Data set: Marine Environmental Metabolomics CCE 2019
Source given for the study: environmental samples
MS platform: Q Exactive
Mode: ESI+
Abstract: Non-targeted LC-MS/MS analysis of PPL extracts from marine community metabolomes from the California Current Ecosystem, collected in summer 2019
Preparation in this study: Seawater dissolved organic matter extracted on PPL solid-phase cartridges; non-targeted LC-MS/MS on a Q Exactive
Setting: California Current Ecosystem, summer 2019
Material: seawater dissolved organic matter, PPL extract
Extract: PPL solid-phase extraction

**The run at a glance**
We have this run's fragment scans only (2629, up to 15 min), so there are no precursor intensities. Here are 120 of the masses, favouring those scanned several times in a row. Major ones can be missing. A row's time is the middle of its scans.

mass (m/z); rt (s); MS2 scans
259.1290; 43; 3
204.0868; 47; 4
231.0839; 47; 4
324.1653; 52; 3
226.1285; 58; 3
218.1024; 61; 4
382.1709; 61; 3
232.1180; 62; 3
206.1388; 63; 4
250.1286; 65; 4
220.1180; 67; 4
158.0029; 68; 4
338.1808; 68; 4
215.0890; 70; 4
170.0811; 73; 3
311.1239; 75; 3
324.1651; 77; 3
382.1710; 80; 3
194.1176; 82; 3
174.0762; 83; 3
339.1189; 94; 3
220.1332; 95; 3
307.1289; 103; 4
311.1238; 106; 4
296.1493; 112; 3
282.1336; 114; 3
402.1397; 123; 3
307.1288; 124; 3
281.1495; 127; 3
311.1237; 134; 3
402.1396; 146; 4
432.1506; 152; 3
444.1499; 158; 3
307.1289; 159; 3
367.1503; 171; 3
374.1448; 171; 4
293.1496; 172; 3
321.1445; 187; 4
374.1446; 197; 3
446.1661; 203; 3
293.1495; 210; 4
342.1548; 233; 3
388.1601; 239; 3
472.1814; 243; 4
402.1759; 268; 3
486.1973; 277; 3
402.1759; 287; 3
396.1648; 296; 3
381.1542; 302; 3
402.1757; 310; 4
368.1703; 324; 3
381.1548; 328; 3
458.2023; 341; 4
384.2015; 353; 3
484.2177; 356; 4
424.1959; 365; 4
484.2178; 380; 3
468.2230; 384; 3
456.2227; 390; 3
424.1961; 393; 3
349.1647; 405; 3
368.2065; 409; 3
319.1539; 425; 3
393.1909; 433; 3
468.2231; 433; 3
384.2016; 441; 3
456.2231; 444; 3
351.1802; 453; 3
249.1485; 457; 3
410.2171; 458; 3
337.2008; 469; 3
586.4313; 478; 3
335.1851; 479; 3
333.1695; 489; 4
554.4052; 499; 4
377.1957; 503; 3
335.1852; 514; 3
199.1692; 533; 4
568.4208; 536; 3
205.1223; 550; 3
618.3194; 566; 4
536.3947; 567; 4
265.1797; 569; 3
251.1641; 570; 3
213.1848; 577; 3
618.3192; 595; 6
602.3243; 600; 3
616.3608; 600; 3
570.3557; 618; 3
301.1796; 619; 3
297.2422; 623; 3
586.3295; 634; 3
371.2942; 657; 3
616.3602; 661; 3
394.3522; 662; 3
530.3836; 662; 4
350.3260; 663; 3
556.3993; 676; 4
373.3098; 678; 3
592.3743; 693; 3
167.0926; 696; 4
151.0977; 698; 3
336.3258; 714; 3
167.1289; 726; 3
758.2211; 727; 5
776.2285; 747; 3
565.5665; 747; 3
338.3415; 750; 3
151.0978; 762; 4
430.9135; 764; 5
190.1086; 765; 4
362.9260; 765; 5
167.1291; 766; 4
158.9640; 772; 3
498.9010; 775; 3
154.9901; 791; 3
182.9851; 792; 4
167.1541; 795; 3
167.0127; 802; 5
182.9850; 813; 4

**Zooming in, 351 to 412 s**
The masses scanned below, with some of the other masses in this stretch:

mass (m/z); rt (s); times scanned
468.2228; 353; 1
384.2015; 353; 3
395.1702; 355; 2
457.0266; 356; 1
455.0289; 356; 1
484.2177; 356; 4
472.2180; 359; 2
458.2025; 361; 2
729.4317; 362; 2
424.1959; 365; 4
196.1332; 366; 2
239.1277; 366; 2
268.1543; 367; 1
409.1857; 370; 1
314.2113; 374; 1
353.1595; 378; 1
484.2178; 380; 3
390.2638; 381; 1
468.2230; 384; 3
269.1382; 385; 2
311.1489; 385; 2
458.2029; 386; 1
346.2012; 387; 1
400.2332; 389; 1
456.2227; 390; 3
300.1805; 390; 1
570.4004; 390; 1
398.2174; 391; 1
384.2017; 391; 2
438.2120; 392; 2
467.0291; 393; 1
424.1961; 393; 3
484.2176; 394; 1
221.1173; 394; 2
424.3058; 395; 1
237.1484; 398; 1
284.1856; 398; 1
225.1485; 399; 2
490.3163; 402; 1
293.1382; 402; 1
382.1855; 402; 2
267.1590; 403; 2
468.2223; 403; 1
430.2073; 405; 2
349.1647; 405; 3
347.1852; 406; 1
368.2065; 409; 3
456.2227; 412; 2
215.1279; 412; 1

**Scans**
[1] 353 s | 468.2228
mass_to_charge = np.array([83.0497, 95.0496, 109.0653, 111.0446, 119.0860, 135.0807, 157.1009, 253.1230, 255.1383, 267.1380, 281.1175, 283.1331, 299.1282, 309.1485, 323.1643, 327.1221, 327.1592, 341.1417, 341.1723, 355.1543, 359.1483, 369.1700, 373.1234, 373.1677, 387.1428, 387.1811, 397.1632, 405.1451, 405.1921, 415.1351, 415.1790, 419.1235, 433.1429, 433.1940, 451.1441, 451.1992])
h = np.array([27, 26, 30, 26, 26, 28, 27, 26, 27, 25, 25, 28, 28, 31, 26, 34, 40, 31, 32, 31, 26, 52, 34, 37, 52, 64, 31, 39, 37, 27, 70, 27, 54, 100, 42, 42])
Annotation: Ion C23H34NO9+, likely [M+NH4]+ of C23H30O9; structure open.

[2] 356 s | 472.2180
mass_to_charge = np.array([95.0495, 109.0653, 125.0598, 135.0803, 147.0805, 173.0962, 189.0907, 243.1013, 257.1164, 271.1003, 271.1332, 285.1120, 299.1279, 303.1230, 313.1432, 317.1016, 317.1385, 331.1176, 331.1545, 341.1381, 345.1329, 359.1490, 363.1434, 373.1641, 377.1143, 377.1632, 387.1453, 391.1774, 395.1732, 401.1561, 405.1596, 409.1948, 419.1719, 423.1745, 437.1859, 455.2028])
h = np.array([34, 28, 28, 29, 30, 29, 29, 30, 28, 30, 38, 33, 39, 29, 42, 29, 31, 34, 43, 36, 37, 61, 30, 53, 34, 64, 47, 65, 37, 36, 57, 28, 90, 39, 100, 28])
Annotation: Composition C22H34NO10+; not identified further.

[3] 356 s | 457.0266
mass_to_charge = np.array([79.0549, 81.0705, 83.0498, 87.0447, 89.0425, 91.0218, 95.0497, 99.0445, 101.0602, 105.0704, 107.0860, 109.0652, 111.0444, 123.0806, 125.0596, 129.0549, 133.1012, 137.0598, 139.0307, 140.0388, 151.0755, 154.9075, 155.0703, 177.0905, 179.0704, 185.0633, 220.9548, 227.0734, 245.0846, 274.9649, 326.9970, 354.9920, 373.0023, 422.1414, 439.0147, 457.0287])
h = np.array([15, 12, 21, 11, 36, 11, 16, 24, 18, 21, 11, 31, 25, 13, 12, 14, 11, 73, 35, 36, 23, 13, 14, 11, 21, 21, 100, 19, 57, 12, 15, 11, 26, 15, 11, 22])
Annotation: Fragments with one fitting formula: 155.0703 C8H11O3+, 129.0549 C6H9O3+, 123.0806 C8H11O+, 111.0444 C6H7O2+, 109.0652 C7H9O+, 107.0860 C8H11+, 105.0704 C8H9+, 101.0602 C5H9O2+, 99.0445 C5H7O2+, 95.0497 C6H7O+, 87.0447 C4H7O2+, 83.0498 C5H7O+, 81.0705 C6H9+, 79.0549 C6H7+.

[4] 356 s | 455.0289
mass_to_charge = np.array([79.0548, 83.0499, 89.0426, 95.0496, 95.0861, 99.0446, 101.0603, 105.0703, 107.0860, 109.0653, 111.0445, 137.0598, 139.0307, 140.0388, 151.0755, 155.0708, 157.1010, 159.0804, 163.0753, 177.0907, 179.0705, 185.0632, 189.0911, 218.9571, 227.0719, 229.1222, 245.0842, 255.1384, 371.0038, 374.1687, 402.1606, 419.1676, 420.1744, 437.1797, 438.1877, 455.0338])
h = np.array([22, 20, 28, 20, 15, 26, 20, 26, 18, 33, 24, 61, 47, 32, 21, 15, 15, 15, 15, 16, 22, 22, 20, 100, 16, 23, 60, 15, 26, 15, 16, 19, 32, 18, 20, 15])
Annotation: Fragments with one fitting formula: 155.0708 C8H11O3+, 111.0445 C6H7O2+, 109.0653 C7H9O+, 107.0860 C8H11+, 105.0703 C8H9+, 101.0603 C5H9O2+, 99.0446 C5H7O2+, 95.0861 C7H11+, 95.0496 C6H7O+, 83.0499 C5H7O+, 79.0548 C6H7+.

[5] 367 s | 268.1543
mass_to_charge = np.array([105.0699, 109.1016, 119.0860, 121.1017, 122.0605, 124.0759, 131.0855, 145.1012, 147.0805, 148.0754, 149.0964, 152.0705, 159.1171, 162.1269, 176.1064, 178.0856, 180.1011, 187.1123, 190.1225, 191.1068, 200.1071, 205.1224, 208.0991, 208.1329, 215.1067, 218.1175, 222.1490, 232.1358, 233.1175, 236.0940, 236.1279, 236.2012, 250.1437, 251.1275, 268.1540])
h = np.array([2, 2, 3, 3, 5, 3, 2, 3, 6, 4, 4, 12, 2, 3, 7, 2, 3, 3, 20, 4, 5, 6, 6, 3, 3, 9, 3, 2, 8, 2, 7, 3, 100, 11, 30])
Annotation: Composition C14H22NO4+; not identified further.
Assigned peaks: 268.1540 C14H22NO4+ precursor | 250.1437 C14H20NO3+ (H2O lost) | 233.1175 C14H17O3+ (H2O + NH3 lost) | 218.1175 C13H16NO2+ | 205.1224 C13H17O2+ (CH5NO2 lost) | 200.1071 C13H14NO+ | 191.1068 C12H15O2+ (C2H7NO2 lost) | 190.1225 C12H16NO+ (C2H6O3 lost) | 152.0705 C8H10NO2+ (C6H12O2 lost) | 149.0964 C10H13O+ (C4H9NO3 lost) | 147.0805 C10H11O+ (C4H11NO3 lost) | 122.0605 C7H8NO+ (C7H14O3 lost)

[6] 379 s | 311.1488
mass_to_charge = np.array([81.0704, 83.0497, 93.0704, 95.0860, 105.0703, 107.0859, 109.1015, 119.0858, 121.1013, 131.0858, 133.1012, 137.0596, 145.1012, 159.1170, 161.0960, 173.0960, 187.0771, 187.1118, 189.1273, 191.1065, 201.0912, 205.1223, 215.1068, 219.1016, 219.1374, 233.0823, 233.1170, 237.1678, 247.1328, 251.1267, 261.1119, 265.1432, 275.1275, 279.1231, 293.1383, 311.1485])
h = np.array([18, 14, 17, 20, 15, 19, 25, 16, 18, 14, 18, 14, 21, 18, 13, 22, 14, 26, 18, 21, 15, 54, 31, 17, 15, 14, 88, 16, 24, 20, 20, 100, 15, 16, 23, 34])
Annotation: Ion C16H23O6+, likely [M+H]+ of C16H22O6; structure open.
Assigned peaks: 311.1485 C16H23O6+ precursor | 293.1383 C16H21O5+ (H2O lost) | 279.1231 C15H19O5+ (CH4O lost) | 247.1328 C15H19O3+ (CH2O2 + H2O lost) | 233.1170 C14H17O3+ (C2H6O3 lost) | 233.0823 C13H13O4+ | 219.1016 C13H15O3+ (C3H8O3 lost) | 215.1068 C14H15O2+ | 205.1223 C13H17O2+ (C3H6O4 lost) | 201.0912 C13H13O2+ | 191.1065 C12H15O2+ (C4H8O4 lost) | 189.1273 C13H17O+ (C3H6O5 lost) | 187.1118 C13H15O+ (C3H8O5 lost) | 173.0960 C12H13O+ (C4H10O5 lost) | 161.0960 C11H13O+ (C5H10O5 lost) | 159.1170 C12H15+ (C4H8O6 lost) | 137.0596 C8H9O2+ (C8H14O4 lost) | 131.0858 C10H11+ (C6H12O6 lost) | 119.0858 C9H11+ (C7H12O6 lost) | 109.1015 C8H13+ | 107.0859 C8H11+ | 105.0703 C8H9+ | 95.0860 C7H11+ | 93.0704 C7H9+ | 83.0497 C5H7O+ | 81.0704 C6H9+

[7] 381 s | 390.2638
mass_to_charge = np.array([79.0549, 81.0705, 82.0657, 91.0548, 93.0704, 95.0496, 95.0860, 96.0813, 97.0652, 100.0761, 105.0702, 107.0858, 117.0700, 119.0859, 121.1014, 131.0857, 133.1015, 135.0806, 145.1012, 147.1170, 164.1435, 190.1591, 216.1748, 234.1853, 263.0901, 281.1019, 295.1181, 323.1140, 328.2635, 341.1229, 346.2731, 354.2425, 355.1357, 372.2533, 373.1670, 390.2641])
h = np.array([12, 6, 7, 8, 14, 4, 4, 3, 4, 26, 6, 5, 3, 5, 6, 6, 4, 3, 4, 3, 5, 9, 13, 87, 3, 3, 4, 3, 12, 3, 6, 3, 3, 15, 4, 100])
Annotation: Composition C23H36NO4+; not identified further.
Assigned peaks: 390.2641 C23H36NO4+ precursor | 372.2533 C23H34NO3+ (H2O lost) | 328.2635 C22H34NO+ (CH2O3 lost) | 234.1853 C15H24NO+ (C8H12O3 lost) | 216.1748 C15H22N+ (C8H14O4 lost) | 190.1591 C13H20N+ | 164.1435 C11H18N+ | 131.0857 C10H11+ | 119.0859 C9H11+ | 107.0858 C8H11+ | 105.0702 C8H9+ | 100.0761 C5H10NO+ | 97.0652 C6H9O+ | 95.0860 C7H11+ | 95.0496 C6H7O+ | 93.0704 C7H9+ | 91.0548 C7H7+ | 82.0657 C5H8N+ | 81.0705 C6H9+ | 79.0549 C6H7+

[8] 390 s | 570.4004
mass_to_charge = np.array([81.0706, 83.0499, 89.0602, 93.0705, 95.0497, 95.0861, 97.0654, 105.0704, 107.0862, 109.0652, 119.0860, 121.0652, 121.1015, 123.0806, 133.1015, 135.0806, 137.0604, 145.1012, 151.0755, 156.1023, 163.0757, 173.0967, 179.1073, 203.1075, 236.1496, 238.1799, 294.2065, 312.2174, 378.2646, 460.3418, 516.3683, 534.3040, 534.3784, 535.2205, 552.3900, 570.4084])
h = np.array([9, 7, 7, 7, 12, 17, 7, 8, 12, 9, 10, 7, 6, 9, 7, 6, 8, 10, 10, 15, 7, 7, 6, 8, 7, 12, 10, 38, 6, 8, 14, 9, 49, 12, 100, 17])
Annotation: Ion C31H56NO8+, likely [M+H]+ of C31H55NO8; structure open.
Assigned peaks: 570.4084 C31H56NO8+ precursor | 552.3900 C31H54NO7+ (H2O lost) | 516.3683 C31H50NO5+ (3 H2O lost) | 378.2646 C22H36NO4+ (C9H20O4 lost) | 312.2174 C17H30NO4+ | 294.2065 C17H28NO3+ | 236.1496 C10H22NO5+ | 203.1075 C13H15O2+ | 179.1073 C11H15O2+ | 173.0967 C12H13O+ | 163.0757 C10H11O2+ | 156.1023 C8H14NO2+ | 151.0755 C9H11O2+ | 137.0604 C8H9O2+ | 135.0806 C9H11O+ | 123.0806 C8H11O+ | 121.0652 C8H9O+ | 119.0860 C9H11+ | 109.0652 C7H9O+ | 107.0862 C8H11+ | 105.0704 C8H9+ | 97.0654 C6H9O+ | 95.0861 C7H11+ | 95.0497 C6H7O+ | 93.0705 C7H9+ | 83.0499 C5H7O+ | 81.0706 C6H9+

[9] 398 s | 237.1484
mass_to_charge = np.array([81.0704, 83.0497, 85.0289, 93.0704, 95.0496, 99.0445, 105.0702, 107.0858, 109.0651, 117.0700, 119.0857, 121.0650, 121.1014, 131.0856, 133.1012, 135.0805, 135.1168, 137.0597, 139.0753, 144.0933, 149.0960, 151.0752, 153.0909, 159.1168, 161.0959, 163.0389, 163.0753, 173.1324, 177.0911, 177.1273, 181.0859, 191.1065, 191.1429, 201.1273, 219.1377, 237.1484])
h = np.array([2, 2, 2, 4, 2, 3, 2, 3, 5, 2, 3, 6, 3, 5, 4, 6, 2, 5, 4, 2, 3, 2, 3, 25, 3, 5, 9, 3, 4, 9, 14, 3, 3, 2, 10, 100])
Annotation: Ion C14H21O3+, likely [M+H]+ of C14H20O3; structure open.
Assigned peaks: 237.1484 C14H21O3+ precursor | 219.1377 C14H19O2+ (H2O lost) | 201.1273 C14H17O+ (2 H2O lost) | 191.1429 C13H19O+ (CH2O2 lost) | 191.1065 C12H15O2+ (C2H6O lost) | 181.0859 C10H13O3+ (C4H8 lost) | 177.1273 C12H17O+ (C2H4O2 lost) | 177.0911 C11H13O2+ (C3H8O lost) | 173.1324 C13H17+ (CH2O2 + H2O lost) | 163.0753 C10H11O2+ (C4H10O lost) | 161.0959 C11H13O+ (C3H8O2 lost) | 159.1168 C12H15+ (C2H6O3 lost) | 153.0909 C9H13O2+ (C5H8O lost) | 151.0752 C9H11O2+ (C5H10O lost) | 149.0960 C10H13O+ (C4H8O2 lost) | 139.0753 C8H11O2+ (C6H10O lost) | 137.0597 C8H9O2+ (C6H12O lost) | 135.1168 C10H15+ (C4H6O3 lost) | 135.0805 C9H11O+ (C5H10O2 lost) | 131.0856 C10H11+ (C4H10O3 lost) | 121.0650 C8H9O+ (C6H12O2 lost) | 119.0857 C9H11+ (C5H10O3 lost) | 117.0700 C9H9+ (C5H12O3 lost) | 109.0651 C7H9O+ (C7H12O2 lost) | 107.0858 C8H11+ (C6H10O3 lost) | 105.0702 C8H9+ (C6H12O3 lost) | 99.0445 C5H7O2+ (C9H14O lost) | 95.0496 C6H7O+ (C8H14O2 lost) | 93.0704 C7H9+ (C7H12O3 lost) | 85.0289 C4H5O2+ (C10H16O lost) | 83.0497 C5H7O+ (C9H14O2 lost) | 81.0704 C6H9+ (C8H12O3 lost)

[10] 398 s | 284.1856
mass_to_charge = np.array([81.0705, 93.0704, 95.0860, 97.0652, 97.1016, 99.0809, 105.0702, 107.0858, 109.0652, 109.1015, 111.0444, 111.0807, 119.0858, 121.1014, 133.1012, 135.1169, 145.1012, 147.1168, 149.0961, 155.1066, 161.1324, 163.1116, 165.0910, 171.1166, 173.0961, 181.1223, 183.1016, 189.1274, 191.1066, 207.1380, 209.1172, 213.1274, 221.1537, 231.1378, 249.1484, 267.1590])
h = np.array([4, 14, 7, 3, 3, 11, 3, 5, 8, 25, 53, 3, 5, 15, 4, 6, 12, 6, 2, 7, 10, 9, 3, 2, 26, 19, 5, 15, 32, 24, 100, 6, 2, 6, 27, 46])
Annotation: Ion C15H26NO4+, likely [M+NH4]+ of C15H22O4; structure open.
Assigned peaks: 249.1484 C15H21O3+ (H2O + NH3 lost) | 231.1378 C15H19O2+ (2 H2O + NH3 lost) | 213.1274 C15H17O+ | 209.1172 C12H17O3+ (C3H9NO lost) | 207.1380 C13H19O2+ (C2H7NO2 lost) | 191.1066 C12H15O2+ | 189.1274 C13H17O+ | 183.1016 C10H15O3+ (C5H11NO lost) | 181.1223 C11H17O2+ (C4H9NO2 lost) | 173.0961 C12H13O+ | 163.1116 C11H15O+ (C4H11NO3 lost) | 161.1324 C12H17+ (C3H9NO4 lost) | 155.1066 C9H15O2+ (C6H11NO2 lost) | 147.1168 C11H15+ (C4H11NO4 lost) | 135.1169 C10H15+ (C5H11NO4 lost) | 119.0858 C9H11+ (C6H15NO4 lost) | 111.0444 C6H7O2+ (C9H19NO2 lost) | 109.1015 C8H13+ (C7H13NO4 lost) | 109.0652 C7H9O+ (C8H17NO3 lost) | 107.0858 C8H11+ (C7H15NO4 lost) | 99.0809 C6H11O+ (C9H15NO3 lost) | 95.0860 C7H11+ (C8H15NO4 lost) | 93.0704 C7H9+ (C8H17NO4 lost) | 81.0705 C6H9+

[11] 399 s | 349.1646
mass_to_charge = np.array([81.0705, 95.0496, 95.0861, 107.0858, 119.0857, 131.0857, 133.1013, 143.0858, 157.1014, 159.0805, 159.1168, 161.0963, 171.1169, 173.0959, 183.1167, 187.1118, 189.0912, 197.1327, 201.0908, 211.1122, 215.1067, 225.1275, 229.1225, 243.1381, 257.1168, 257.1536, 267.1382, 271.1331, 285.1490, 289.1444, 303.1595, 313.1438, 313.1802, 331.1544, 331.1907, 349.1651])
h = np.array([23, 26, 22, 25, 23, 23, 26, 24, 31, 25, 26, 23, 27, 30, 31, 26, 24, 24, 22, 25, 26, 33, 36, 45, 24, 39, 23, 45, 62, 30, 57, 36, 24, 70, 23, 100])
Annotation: Composition C19H25O6+; not identified further.
Assigned peaks: 349.1651 C19H25O6+ precursor | 331.1544 C19H23O5+ (H2O lost) | 313.1438 C19H21O4+ (2 H2O lost) | 303.1595 C18H23O4+ (CH2O2 lost) | 289.1444 C17H21O4+ (C2H4O2 lost) | 285.1490 C18H21O3+ (CH2O2 + H2O lost) | 271.1331 C17H19O3+ (C2H6O3 lost) | 267.1382 C18H19O2+ | 257.1536 C17H21O2+ (C2H4O4 lost) | 243.1381 C16H19O2+ (C3H6O4 lost) | 229.1225 C15H17O2+ (C4H8O4 lost) | 225.1275 C16H17O+ (C3H8O5 lost) | 215.1067 C14H15O2+ (C5H10O4 lost) | 211.1122 C15H15O+ (C4H10O5 lost) | 201.0908 C13H13O2+ (C6H12O4 lost) | 197.1327 C15H17+ (C4H8O6 lost) | 189.0912 C12H13O2+ (C7H12O4 lost) | 187.1118 C13H15O+ (C6H10O5 lost) | 183.1167 C14H15+ (C5H10O6 lost) | 173.0959 C12H13O+ (C7H12O5 lost) | 171.1169 C13H15+ (C6H10O6 lost) | 161.0963 C11H13O+ (C8H12O5 lost) | 159.1168 C12H15+ (C7H10O6 lost) | 159.0805 C11H11O+ (C8H14O5 lost) | 143.0858 C11H11+ | 131.0857 C10H11+ | 119.0857 C9H11+ | 107.0858 C8H11+ | 95.0861 C7H11+ | 95.0496 C6H7O+ | 81.0705 C6H9+

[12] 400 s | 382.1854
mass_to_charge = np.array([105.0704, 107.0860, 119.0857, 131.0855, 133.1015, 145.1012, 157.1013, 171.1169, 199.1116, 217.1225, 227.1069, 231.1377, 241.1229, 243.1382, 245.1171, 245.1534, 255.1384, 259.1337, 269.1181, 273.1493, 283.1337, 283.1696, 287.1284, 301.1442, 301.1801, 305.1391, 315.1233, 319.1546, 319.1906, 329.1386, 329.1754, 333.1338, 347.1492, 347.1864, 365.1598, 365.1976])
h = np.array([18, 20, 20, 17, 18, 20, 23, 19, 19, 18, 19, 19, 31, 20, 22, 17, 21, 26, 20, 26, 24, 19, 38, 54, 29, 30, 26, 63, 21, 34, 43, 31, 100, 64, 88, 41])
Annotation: Ion C19H28NO7+, likely [M+NH4]+ of C19H24O7; structure open.
Assigned peaks: 365.1598 C19H25O7+ (NH3 lost) | 347.1492 C19H23O6+ (H2O + NH3 lost) | 333.1338 C18H21O6+ | 329.1386 C19H21O5+ (2 H2O + NH3 lost) | 319.1546 C18H23O5+ (CH5NO2 lost) | 315.1233 C18H19O5+ | 305.1391 C17H21O5+ (C2H7NO2 lost) | 301.1442 C18H21O4+ | 287.1284 C17H19O4+ | 283.1337 C18H19O3+ | 273.1493 C17H21O3+ (C2H7NO4 lost) | 269.1181 C17H17O3+ | 259.1337 C16H19O3+ (C3H9NO4 lost) | 255.1384 C17H19O2+ | 245.1171 C15H17O3+ (C4H11NO4 lost) | 243.1382 C16H19O2+ (C3H9NO5 lost) | 241.1229 C16H17O2+ | 217.1225 C14H17O2+ (C5H11NO5 lost) | 199.1116 C14H15O+ (C5H13NO6 lost) | 171.1169 C13H15+ | 131.0855 C10H11+ | 119.0857 C9H11+ | 107.0860 C8H11+ | 105.0704 C8H9+

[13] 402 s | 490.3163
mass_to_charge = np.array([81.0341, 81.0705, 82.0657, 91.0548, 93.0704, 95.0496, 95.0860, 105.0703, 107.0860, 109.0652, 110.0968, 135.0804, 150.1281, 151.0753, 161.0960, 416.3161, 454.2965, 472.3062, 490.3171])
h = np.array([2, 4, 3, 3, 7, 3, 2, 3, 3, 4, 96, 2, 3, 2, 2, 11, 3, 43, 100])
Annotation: Composition C28H44NO6+; not identified further.
Assigned peaks: 490.3171 C28H44NO6+ precursor | 472.3062 C28H42NO5+ (H2O lost) | 416.3161 C26H42NO3+ (C2H2O3 lost) | 110.0968 C7H12N+ | 109.0652 C7H9O+ | 93.0704 C7H9+ | 81.0705 C6H9+

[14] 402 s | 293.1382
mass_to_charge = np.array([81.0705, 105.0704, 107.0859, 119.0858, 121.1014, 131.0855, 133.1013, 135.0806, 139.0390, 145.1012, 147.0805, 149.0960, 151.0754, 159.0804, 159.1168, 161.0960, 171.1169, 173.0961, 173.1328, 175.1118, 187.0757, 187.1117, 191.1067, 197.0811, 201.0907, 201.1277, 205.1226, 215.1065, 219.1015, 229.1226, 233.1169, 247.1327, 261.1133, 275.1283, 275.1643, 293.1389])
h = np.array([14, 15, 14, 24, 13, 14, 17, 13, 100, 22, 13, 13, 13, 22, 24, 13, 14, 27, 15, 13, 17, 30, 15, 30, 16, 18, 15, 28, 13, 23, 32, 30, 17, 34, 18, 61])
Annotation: Composition C16H21O5+; not identified further.
Assigned peaks: 293.1389 C16H21O5+ precursor | 275.1283 C16H19O4+ (H2O lost) | 261.1133 C15H17O4+ (CH4O lost) | 247.1327 C15H19O3+ (CH2O2 lost) | 229.1226 C15H17O2+ (CH2O2 + H2O lost) | 219.1015 C13H15O3+ (C3H6O2 lost) | 215.1065 C14H15O2+ (C2H6O3 lost) | 205.1226 C13H17O2+ (C3H4O3 lost) | 201.1277 C14H17O+ (C2H4O4 lost) | 201.0907 C13H13O2+ (C3H8O3 lost) | 197.0811 C10H13O4+ (C6H8O lost) | 191.1067 C12H15O2+ (C4H6O3 lost) | 187.1117 C13H15O+ (C3H6O4 lost) | 187.0757 C12H11O2+ (C4H10O3 lost) | 175.1118 C12H15O+ (C4H6O4 lost) | 173.1328 C13H17+ (C3H4O5 lost) | 173.0961 C12H13O+ (C4H8O4 lost) | 171.1169 C13H15+ (C3H6O5 lost) | 161.0960 C11H13O+ (C5H8O4 lost) | 159.1168 C12H15+ (C4H6O5 lost) | 159.0804 C11H11O+ (C5H10O4 lost) | 151.0754 C9H11O2+ (C7H10O3 lost) | 149.0960 C10H13O+ (C6H8O4 lost) | 147.0805 C10H11O+ (C6H10O4 lost) | 139.0390 C7H7O3+ (C9H14O2 lost) | 135.0806 C9H11O+ (C7H10O4 lost) | 131.0855 C10H11+ (C6H10O5 lost) | 119.0858 C9H11+ (C7H10O5 lost) | 107.0859 C8H11+ (C8H10O5 lost) | 105.0704 C8H9+ (C8H12O5 lost) | 81.0705 C6H9+

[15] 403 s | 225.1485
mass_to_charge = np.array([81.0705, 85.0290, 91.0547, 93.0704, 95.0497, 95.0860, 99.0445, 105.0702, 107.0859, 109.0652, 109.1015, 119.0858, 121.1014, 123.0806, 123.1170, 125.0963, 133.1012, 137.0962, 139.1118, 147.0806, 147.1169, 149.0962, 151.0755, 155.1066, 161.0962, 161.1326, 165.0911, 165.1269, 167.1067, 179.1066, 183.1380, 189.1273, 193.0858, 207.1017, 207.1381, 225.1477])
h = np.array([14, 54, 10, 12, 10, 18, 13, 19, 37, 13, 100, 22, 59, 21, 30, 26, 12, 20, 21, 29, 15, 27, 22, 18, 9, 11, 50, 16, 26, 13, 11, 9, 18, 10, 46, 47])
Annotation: Ion C13H21O3+, likely [M+H]+ of C13H20O3; structure open.
Assigned peaks: 225.1477 C13H21O3+ precursor | 207.1381 C13H19O2+ (H2O lost) | 189.1273 C13H17O+ (2 H2O lost) | 183.1380 C11H19O2+ (C2H2O lost) | 179.1066 C11H15O2+ (C2H6O lost) | 167.1067 C10H15O2+ (C3H6O lost) | 165.0911 C10H13O2+ (C3H8O lost) | 161.1326 C12H17+ (CH2O2 + H2O lost) | 161.0962 C11H13O+ | 155.1066 C9H15O2+ (C4H6O lost) | 151.0755 C9H11O2+ (C4H10O lost) | 149.0962 C10H13O+ (C3H8O2 lost) | 147.1169 C11H15+ (C2H6O3 lost) | 147.0806 C10H11O+ | 139.1118 C9H15O+ (C4H6O2 lost) | 137.0962 C9H13O+ (C4H8O2 lost) | 125.0963 C8H13O+ (C5H8O2 lost) | 123.1170 C9H15+ (C4H6O3 lost) | 123.0806 C8H11O+ (C5H10O2 lost) | 119.0858 C9H11+ (C4H10O3 lost) | 109.1015 C8H13+ (C5H8O3 lost) | 109.0652 C7H9O+ (C6H12O2 lost) | 107.0859 C8H11+ (C5H10O3 lost) | 105.0702 C8H9+ (C5H12O3 lost) | 99.0445 C5H7O2+ (C8H14O lost) | 95.0860 C7H11+ (C6H10O3 lost) | 95.0497 C6H7O+ (C7H14O2 lost) | 93.0704 C7H9+ (C6H12O3 lost) | 91.0547 C7H7+ (C6H14O3 lost) | 85.0290 C4H5O2+ (C9H16O lost) | 81.0705 C6H9+ (C7H12O3 lost)

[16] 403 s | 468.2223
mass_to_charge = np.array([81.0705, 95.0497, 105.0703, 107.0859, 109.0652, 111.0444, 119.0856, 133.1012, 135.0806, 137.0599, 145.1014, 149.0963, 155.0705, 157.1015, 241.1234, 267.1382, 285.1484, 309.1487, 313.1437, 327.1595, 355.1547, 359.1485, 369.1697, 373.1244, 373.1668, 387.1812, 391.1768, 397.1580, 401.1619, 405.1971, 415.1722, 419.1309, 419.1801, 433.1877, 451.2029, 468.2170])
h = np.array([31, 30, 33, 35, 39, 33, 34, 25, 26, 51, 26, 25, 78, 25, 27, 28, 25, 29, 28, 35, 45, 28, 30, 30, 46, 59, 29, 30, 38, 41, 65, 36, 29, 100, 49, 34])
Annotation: Ion C23H34NO9+, likely [M+NH4]+ of C23H30O9; structure open.
Assigned peaks: 433.1877 C23H29O8+ (H2O + NH3 lost) | 401.1619 C22H25O7+ | 391.1768 C21H27O7+ (C2H7NO2 lost) | 387.1812 C22H27O6+ | 373.1668 C21H25O6+ | 369.1697 C22H25O5+ | 355.1547 C21H23O5+ | 327.1595 C20H23O4+ | 309.1487 C20H21O3+ | 241.1234 C16H17O2+ | 155.0705 C8H11O3+ | 149.0963 C10H13O+ | 137.0599 C8H9O2+ | 135.0806 C9H11O+ | 119.0856 C9H11+ | 111.0444 C6H7O2+ | 109.0652 C7H9O+ | 107.0859 C8H11+ | 105.0703 C8H9+ | 95.0497 C6H7O+ | 81.0705 C6H9+

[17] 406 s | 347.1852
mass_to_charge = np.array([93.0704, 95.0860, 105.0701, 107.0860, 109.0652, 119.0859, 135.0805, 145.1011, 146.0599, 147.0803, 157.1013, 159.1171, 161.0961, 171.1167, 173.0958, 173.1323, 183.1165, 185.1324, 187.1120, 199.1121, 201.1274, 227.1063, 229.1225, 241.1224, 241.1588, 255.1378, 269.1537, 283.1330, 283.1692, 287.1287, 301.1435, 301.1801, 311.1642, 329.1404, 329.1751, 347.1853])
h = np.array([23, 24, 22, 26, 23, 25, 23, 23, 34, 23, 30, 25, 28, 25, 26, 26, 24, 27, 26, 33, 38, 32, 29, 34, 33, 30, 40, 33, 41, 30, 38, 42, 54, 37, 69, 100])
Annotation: Composition C20H27O5+; not identified further.
Assigned peaks: 347.1853 C20H27O5+ precursor | 329.1751 C20H25O4+ (H2O lost) | 311.1642 C20H23O3+ (2 H2O lost) | 301.1801 C19H25O3+ (CH2O2 lost) | 301.1435 C18H21O4+ (C2H6O lost) | 287.1287 C17H19O4+ (C3H8O lost) | 283.1692 C19H23O2+ (CH2O2 + H2O lost) | 283.1330 C18H19O3+ | 269.1537 C18H21O2+ (C2H6O3 lost) | 241.1588 C17H21O+ (C3H6O4 lost) | 241.1224 C16H17O2+ (C4H10O3 lost) | 229.1225 C15H17O2+ (C5H10O3 lost) | 201.1274 C14H17O+ (C6H10O4 lost) | 199.1121 C14H15O+ (C6H12O4 lost) | 187.1120 C13H15O+ (C7H12O4 lost) | 185.1324 C14H17+ (C6H10O5 lost) | 183.1165 C14H15+ (C6H12O5 lost) | 173.1323 C13H17+ (C7H10O5 lost) | 173.0958 C12H13O+ (C8H14O4 lost) | 171.1167 C13H15+ (C7H12O5 lost) | 161.0961 C11H13O+ (C9H14O4 lost) | 159.1171 C12H15+ (C8H12O5 lost) | 147.0803 C10H11O+ | 135.0805 C9H11O+ | 119.0859 C9H11+ | 109.0652 C7H9O+ | 107.0860 C8H11+ | 105.0701 C8H9+ | 95.0860 C7H11+ | 93.0704 C7H9+

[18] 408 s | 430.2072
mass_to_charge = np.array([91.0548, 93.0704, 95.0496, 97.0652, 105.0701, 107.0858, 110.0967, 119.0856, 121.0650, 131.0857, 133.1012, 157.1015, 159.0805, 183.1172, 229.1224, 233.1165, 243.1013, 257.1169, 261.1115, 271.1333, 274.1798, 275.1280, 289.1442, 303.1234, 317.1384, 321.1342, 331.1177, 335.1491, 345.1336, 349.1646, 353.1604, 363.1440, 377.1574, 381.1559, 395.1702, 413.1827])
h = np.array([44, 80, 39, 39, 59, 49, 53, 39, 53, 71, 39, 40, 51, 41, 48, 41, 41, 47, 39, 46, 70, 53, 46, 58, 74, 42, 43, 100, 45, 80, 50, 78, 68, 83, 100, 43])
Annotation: Composition C20H32NO9+; not identified further.
Assigned peaks: 413.1827 C20H29O9+ (NH3 lost) | 395.1702 C20H27O8+ (H2O + NH3 lost) | 381.1559 C19H25O8+ | 363.1440 C19H23O7+ | 353.1604 C18H25O7+ (C2H7NO2 lost) | 349.1646 C19H25O6+ | 345.1336 C19H21O6+ | 335.1491 C18H23O6+ | 331.1177 C18H19O6+ | 321.1342 C17H21O6+ | 317.1384 C18H21O5+ | 303.1234 C17H19O5+ | 289.1442 C17H21O4+ | 271.1333 C17H19O3+ | 229.1224 C15H17O2+ | 183.1172 C14H15+ | 159.0805 C11H11O+ | 131.0857 C10H11+ | 121.0650 C8H9O+ | 119.0856 C9H11+ | 107.0858 C8H11+ | 105.0701 C8H9+ | 97.0652 C6H9O+ | 95.0496 C6H7O+ | 93.0704 C7H9+ | 91.0548 C7H7+

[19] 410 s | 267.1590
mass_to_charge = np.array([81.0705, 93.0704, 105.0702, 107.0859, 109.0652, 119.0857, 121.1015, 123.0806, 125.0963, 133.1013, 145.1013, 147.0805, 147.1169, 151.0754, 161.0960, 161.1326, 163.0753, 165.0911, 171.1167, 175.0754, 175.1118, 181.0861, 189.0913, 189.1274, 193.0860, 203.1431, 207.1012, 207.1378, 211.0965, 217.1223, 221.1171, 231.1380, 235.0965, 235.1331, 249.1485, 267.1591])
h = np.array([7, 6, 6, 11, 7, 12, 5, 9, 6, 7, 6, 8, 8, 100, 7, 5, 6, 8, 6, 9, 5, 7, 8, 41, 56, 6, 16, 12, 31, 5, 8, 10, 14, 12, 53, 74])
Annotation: Appears at about the same time as scan 10, and together they fit one molecule, C15H22O4, as [M+NH4]+ there and [M+H]+ here. That would make the ion C15H23O4+.
Assigned peaks: 267.1591 C15H23O4+ precursor | 249.1485 C15H21O3+ (H2O lost) | 235.1331 C14H19O3+ (CH4O lost) | 231.1380 C15H19O2+ (2 H2O lost) | 221.1171 C13H17O3+ (C2H6O lost) | 217.1223 C14H17O2+ | 211.0965 C11H15O4+ (C4H8 lost) | 207.1378 C13H19O2+ (C2H4O2 lost) | 203.1431 C14H19O+ (CH2O2 + H2O lost) | 193.0860 C11H13O3+ (C4H10O lost) | 189.1274 C13H17O+ (C2H6O3 lost) | 189.0913 C12H13O2+ | 181.0861 C10H13O3+ (C5H10O lost) | 175.1118 C12H15O+ (C3H8O3 lost) | 171.1167 C13H15+ | 165.0911 C10H13O2+ (C5H10O2 lost) | 163.0753 C10H11O2+ (C5H12O2 lost) | 161.1326 C12H17+ (C3H6O4 lost) | 161.0960 C11H13O+ (C4H10O3 lost) | 151.0754 C9H11O2+ (C6H12O2 lost) | 147.1169 C11H15+ (C4H8O4 lost) | 147.0805 C10H11O+ (C5H12O3 lost) | 125.0963 C8H13O+ (C7H10O3 lost) | 123.0806 C8H11O+ (C7H12O3 lost) | 119.0857 C9H11+ (C6H12O4 lost) | 109.0652 C7H9O+ (C8H14O3 lost) | 107.0859 C8H11+ (C7H12O4 lost) | 105.0702 C8H9+ (C7H14O4 lost) | 93.0704 C7H9+ (C8H14O4 lost) | 81.0705 C6H9+ (C9H14O4 lost)

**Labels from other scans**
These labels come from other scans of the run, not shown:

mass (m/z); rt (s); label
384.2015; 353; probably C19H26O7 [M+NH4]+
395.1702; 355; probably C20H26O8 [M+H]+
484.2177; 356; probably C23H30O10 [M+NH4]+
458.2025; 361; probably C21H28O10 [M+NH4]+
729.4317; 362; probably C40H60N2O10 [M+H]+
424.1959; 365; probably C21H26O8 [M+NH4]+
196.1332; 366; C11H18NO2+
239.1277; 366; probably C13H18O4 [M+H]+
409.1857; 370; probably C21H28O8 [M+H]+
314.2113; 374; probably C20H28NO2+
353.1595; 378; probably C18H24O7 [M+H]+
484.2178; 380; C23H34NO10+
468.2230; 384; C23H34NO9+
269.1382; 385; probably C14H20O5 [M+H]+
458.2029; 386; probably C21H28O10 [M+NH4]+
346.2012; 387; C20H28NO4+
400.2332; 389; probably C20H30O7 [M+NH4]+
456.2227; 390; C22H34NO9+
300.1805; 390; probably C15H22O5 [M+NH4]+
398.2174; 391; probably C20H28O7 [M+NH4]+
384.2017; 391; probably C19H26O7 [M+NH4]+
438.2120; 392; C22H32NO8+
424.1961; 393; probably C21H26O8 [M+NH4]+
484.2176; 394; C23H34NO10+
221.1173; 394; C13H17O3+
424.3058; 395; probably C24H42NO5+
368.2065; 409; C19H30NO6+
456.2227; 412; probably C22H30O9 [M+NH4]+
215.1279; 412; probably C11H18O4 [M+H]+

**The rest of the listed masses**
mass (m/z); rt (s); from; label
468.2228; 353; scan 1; probably C23H30O9 [M+NH4]+
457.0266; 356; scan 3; unassigned
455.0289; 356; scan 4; unassigned
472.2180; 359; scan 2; probably C22H34NO10+
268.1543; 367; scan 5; C14H22NO4+
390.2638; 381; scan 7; C23H36NO4+
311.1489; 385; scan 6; probably C16H22O6 [M+H]+
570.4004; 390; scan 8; probably C31H55NO8 [M+H]+
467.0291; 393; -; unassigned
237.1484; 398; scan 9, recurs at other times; probably C14H20O3 [M+H]+ (perhaps background, or a peak's tail)
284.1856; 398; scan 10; probably C15H22O4 [M+NH4]+
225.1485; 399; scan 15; probably C13H20O3 [M+H]+
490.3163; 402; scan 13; C28H44NO6+
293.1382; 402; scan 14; C16H21O5+
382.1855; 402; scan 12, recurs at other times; probably C19H24O7 [M+NH4]+ (perhaps background, or a peak's tail)
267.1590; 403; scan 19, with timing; probably [M+H]+ of the molecule that gives 284.1856 (C15H22O4)
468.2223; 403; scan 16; probably C23H30O9 [M+NH4]+
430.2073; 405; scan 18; C20H32NO9+
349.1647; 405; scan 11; C19H25O6+
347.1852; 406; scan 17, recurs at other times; C20H27O5+ (perhaps background, or a peak's tail)

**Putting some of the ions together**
- At 398 s, 2 masses probably come from one molecule, C15H22O4: 284.1856 [M+NH4]+ and 267.1590 [M+H]+.